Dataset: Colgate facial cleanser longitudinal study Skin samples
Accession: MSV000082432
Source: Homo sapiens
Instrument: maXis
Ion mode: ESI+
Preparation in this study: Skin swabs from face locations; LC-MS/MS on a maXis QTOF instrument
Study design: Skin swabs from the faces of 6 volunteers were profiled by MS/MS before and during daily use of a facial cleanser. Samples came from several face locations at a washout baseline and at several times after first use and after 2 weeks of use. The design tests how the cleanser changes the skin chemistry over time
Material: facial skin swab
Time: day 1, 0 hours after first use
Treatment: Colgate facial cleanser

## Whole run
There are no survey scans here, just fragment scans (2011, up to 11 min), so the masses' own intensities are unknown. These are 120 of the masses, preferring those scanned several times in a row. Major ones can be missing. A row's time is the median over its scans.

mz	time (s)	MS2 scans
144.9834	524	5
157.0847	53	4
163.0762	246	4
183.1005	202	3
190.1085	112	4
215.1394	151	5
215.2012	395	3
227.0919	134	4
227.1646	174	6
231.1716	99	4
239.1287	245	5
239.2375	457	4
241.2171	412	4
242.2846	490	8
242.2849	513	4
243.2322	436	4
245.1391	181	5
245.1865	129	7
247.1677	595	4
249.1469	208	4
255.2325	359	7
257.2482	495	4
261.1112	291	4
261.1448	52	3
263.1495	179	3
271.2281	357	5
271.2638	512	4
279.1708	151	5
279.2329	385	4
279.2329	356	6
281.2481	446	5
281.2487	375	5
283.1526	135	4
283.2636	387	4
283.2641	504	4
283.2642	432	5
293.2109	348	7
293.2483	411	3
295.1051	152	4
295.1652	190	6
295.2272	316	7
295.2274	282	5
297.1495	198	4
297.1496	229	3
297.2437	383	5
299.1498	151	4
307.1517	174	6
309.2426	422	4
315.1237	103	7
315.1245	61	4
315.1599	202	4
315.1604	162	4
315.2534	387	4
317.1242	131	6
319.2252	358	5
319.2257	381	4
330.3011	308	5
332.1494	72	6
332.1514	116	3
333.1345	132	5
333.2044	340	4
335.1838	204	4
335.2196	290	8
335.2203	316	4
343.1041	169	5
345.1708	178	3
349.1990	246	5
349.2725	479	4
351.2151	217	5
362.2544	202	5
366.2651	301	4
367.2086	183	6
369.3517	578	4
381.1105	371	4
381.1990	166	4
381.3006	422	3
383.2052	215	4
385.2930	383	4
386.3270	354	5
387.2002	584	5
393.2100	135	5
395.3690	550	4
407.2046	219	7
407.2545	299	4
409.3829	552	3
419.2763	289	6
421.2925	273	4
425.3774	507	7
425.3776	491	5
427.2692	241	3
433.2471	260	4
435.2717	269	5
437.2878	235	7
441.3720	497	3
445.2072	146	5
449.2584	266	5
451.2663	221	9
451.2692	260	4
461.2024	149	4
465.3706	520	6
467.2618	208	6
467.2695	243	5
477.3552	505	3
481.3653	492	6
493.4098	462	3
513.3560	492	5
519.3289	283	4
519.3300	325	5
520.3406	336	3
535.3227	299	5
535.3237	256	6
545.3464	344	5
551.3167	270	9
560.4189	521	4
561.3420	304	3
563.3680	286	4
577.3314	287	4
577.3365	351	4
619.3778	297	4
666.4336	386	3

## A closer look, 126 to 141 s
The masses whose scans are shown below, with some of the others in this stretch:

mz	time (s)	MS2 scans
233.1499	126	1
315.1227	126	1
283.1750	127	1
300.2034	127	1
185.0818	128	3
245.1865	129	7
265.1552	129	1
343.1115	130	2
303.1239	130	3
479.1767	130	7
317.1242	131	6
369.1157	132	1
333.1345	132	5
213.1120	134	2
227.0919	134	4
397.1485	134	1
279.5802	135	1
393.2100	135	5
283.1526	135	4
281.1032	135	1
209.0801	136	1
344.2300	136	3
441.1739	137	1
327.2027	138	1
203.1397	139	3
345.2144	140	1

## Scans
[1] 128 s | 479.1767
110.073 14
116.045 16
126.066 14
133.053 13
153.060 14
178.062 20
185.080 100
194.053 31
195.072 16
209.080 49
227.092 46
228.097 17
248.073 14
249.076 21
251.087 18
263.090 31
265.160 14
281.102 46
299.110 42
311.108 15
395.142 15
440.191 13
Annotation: [M+H]+ of C20H30O13; a weak lead is Kelampayoside A, COc1cc(OC2OC(COC3OCC(O)(CO)C3O)C(O)C(O)C2O)cc(OC)c1OC or something close to it. (p = 0.58).
Fragment ions:
  185.080: C9H13O4+
  209.080: C11H13O4+
  227.092: C11H15O5+
  249.076: C13H13O5+
  263.090: C14H15O5+
  265.160: C19H21O+
  281.102: C14H17O6+
  299.110: C14H19O7+
Chance of each structure for C20H30O13 [M+H]+:
  Kelampayoside A, COc1cc(OC2OC(COC3OCC(O)(CO)C3O)C(O)C(O)C2O)cc(OC)c1OC: 0.13
  COc1cc(OC2OC(COC3OCC(O)C(O)C3O)C(O)C(O)C2O)cc(OC)c1OC: 0.08
  none of these: 0.79

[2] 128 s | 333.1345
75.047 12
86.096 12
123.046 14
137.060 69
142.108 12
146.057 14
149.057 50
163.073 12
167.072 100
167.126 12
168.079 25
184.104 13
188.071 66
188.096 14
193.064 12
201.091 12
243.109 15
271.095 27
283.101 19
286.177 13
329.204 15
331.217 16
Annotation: The ion at 167.072 would be the monomer if this is a proton-bound dimer. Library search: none. No formula scored well. Mass differences fit C5H8O4 to 201.091. By mass alone: 142.108 C5H12N5+, 86.096 C5H12N+.

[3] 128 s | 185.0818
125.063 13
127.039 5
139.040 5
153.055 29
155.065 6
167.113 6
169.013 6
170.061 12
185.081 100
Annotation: The ion is C9H13O4+. A better scan would help confirm this.

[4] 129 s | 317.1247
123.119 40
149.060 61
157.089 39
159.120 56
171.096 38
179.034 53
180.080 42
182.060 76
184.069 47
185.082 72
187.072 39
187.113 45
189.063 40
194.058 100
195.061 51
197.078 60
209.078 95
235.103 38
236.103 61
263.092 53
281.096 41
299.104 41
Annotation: Ion formula probably C14H21O8+. A better scan would help confirm this. Much of the strong signal is not assigned to this ion.

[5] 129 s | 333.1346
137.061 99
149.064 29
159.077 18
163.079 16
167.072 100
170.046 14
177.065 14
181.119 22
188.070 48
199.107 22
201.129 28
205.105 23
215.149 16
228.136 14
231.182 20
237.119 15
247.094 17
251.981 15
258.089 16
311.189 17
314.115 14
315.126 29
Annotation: Ion formula probably C18H21O6+. A better scan would help confirm this. Much of the strong signal is not assigned to this ion.

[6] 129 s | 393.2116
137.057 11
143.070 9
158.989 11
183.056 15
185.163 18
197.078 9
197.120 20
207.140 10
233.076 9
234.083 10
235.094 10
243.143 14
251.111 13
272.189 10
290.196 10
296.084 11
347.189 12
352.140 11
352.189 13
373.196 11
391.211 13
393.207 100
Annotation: Ion formula probably C16H34NaO9+. This ion alone may not settle the call.

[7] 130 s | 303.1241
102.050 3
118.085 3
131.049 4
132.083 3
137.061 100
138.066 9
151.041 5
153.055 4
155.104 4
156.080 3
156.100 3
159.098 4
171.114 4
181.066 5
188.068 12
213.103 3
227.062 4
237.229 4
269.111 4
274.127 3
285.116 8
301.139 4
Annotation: The ion is C17H19O5+. A better scan would help confirm this. Much of the strong signal is not assigned to this ion.

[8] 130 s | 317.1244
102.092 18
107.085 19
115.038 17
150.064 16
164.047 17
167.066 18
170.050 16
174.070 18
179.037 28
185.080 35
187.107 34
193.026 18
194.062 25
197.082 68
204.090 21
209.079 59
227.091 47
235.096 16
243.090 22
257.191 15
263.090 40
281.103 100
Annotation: Ion formula probably C14H21O8+. A better scan would help confirm this.

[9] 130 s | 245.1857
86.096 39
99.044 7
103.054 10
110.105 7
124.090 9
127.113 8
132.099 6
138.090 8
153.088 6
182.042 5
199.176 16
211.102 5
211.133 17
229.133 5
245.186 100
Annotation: Ion C12H25N2O3+, likely [M+H]+ of C12H24N2O3; structure open.

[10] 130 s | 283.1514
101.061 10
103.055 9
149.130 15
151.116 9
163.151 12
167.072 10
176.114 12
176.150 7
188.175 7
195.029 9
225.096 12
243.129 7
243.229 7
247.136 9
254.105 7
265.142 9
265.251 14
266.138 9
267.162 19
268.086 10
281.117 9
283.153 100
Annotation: The ion is C15H23O5+. A better scan would help confirm this.

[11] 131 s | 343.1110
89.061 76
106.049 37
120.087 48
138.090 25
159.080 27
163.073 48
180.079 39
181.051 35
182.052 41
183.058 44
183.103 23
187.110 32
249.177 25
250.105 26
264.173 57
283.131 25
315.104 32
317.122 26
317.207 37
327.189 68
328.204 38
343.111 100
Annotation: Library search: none. No formula scored well. By mass alone: 106.049 C3H8NO3+.

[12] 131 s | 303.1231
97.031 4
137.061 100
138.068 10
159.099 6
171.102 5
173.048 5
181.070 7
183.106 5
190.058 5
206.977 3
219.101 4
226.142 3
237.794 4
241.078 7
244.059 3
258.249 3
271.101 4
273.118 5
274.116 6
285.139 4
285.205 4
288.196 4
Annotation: Ion formula probably C17H19O5+. Much of the strong signal is not assigned to this ion.

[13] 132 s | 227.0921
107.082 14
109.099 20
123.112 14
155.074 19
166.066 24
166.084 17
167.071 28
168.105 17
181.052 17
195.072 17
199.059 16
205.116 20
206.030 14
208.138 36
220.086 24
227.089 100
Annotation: The ion is C11H15O5+. A better scan would help confirm this. Much of the strong signal is not assigned to this ion.

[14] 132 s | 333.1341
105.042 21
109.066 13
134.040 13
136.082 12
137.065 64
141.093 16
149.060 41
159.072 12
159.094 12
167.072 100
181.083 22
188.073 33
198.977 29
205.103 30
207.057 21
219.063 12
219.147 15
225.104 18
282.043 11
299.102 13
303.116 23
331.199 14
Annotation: The ion is C18H21O6+. A better scan would help confirm this. Much of the strong signal is not assigned to this ion.

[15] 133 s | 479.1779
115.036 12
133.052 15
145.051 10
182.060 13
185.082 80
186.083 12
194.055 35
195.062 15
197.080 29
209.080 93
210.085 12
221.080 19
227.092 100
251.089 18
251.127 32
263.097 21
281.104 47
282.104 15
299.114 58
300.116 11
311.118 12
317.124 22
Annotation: Likely Kelampayoside A, COc1cc(OC2OC(COC3OCC(O)(CO)C3O)C(O)C(O)C2O)cc(OC)c1OC or a close isomer (C20H30O13, [M+H]+). (p = 0.87).
Fragment ions:
  185.082: C9H13O4+
  197.080: C10H13O4+
  209.080: C11H13O4+
  221.080: C12H13O4+
  227.092: C11H15O5+
  251.089: C13H15O5+
  251.127: C14H19O4+
  299.114: C14H19O7+
  317.124: C14H21O8+
Chance of each structure for C20H30O13 [M+H]+:
  Kelampayoside A, COc1cc(OC2OC(COC3OCC(O)(CO)C3O)C(O)C(O)C2O)cc(OC)c1OC: 0.24
  COc1cc(OC2OC(COC3OCC(O)C(O)C3O)C(O)C(O)C2O)cc(OC)c1OC: 0.03
  none of these: 0.73

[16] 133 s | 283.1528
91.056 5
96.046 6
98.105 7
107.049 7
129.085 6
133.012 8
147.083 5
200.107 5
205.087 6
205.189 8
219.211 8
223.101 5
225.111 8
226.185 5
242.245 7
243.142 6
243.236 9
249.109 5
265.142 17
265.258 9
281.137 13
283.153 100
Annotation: Ion formula probably C15H23O5+.

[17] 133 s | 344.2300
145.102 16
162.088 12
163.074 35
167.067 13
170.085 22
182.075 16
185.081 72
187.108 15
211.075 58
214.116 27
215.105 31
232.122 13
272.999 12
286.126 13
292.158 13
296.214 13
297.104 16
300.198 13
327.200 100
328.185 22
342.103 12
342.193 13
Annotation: Ion formula probably C14H34NO8+. A better scan would help confirm this. Much of the strong signal is not assigned to this ion.

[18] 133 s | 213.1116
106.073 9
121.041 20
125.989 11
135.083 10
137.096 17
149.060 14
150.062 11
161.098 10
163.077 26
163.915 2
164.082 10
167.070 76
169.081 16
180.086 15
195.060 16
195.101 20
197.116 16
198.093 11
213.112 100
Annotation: Ion C11H17O4+, likely [M+H]+ of C11H16O4; structure open.

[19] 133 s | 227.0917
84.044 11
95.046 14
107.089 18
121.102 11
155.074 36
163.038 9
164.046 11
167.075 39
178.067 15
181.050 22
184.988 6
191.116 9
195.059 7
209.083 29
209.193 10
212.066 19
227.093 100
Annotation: The ion is C11H15O5+. A better scan would help confirm this.

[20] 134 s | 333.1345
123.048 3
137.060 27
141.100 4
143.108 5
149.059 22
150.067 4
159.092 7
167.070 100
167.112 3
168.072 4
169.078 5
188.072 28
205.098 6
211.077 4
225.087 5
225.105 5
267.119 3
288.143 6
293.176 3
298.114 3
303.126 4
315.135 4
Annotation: The ion is C18H21O6+. A better scan would help confirm this. (p = 0.95).
Fragment ions:
  137.060: C8H9O2+
  149.059: C9H9O2+
  167.070: C9H11O3+

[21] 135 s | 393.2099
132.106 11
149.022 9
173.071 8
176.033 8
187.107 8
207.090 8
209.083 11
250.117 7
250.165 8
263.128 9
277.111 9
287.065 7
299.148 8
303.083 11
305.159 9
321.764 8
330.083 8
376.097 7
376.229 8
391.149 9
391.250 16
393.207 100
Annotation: The ion is C16H34NaO9+. This ion alone may not settle the call.

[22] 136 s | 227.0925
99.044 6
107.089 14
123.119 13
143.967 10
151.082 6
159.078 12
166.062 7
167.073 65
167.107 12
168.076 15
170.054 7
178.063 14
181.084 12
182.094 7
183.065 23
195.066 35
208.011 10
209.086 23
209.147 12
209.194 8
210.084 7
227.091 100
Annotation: The ion is C11H15O5+. A better scan would help confirm this.

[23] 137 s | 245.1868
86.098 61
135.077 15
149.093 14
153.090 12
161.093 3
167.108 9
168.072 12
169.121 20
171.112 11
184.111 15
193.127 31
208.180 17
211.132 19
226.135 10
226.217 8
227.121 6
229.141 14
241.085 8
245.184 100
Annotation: The ion is C12H25N2O3+. A better scan would help confirm this.

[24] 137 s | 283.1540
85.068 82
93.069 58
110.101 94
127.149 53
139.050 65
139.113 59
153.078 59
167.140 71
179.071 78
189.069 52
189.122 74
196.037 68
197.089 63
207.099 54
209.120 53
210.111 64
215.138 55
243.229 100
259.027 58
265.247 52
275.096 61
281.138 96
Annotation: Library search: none. No formula scored well. By mass alone: 127.149 C9H19+.

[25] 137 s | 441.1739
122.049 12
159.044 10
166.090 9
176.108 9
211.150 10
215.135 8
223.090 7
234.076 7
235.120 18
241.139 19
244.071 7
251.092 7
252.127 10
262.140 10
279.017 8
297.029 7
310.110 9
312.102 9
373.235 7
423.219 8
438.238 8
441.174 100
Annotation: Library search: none. No formula scored well.

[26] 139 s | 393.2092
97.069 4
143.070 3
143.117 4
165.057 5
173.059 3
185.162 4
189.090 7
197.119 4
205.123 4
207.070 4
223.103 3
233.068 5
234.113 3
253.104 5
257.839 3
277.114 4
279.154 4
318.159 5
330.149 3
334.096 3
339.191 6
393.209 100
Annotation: The ion is C16H34NaO9+. This ion alone may not settle the call.

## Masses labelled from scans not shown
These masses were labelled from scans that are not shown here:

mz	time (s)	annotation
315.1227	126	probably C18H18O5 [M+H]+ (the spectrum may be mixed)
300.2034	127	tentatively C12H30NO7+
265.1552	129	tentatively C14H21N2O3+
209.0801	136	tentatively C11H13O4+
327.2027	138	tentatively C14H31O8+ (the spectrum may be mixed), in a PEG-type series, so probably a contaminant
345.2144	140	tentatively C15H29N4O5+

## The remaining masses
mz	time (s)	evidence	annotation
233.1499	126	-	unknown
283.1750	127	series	likely a PEG-type polymer or detergent, in a series 44.026 Da apart in neutral mass
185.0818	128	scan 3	probably C9H13O4+
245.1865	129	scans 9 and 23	probably C12H24N2O3 [M+H]+
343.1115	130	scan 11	unknown
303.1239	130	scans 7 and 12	probably C17H19O5+ (the spectrum may be mixed)
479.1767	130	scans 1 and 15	likely Kelampayoside A or an isomer, C20H30O13 [M+H]+
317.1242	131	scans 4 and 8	tentatively C14H21O8+ (the spectrum may be mixed)
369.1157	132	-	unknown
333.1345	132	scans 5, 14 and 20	tentatively C18H21O6+ (the spectrum may be mixed)
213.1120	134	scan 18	probably C11H16O4 [M+H]+
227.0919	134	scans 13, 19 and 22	probably C11H15O5+ (the spectrum may be mixed)
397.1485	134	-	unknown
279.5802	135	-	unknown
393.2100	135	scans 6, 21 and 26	tentatively C16H34NaO9+, in a PEG-type series, so probably a contaminant
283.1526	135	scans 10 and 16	probably C15H23O5+
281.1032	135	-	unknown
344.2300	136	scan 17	tentatively C14H34NO8+ (the spectrum may be mixed)
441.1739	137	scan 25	unknown
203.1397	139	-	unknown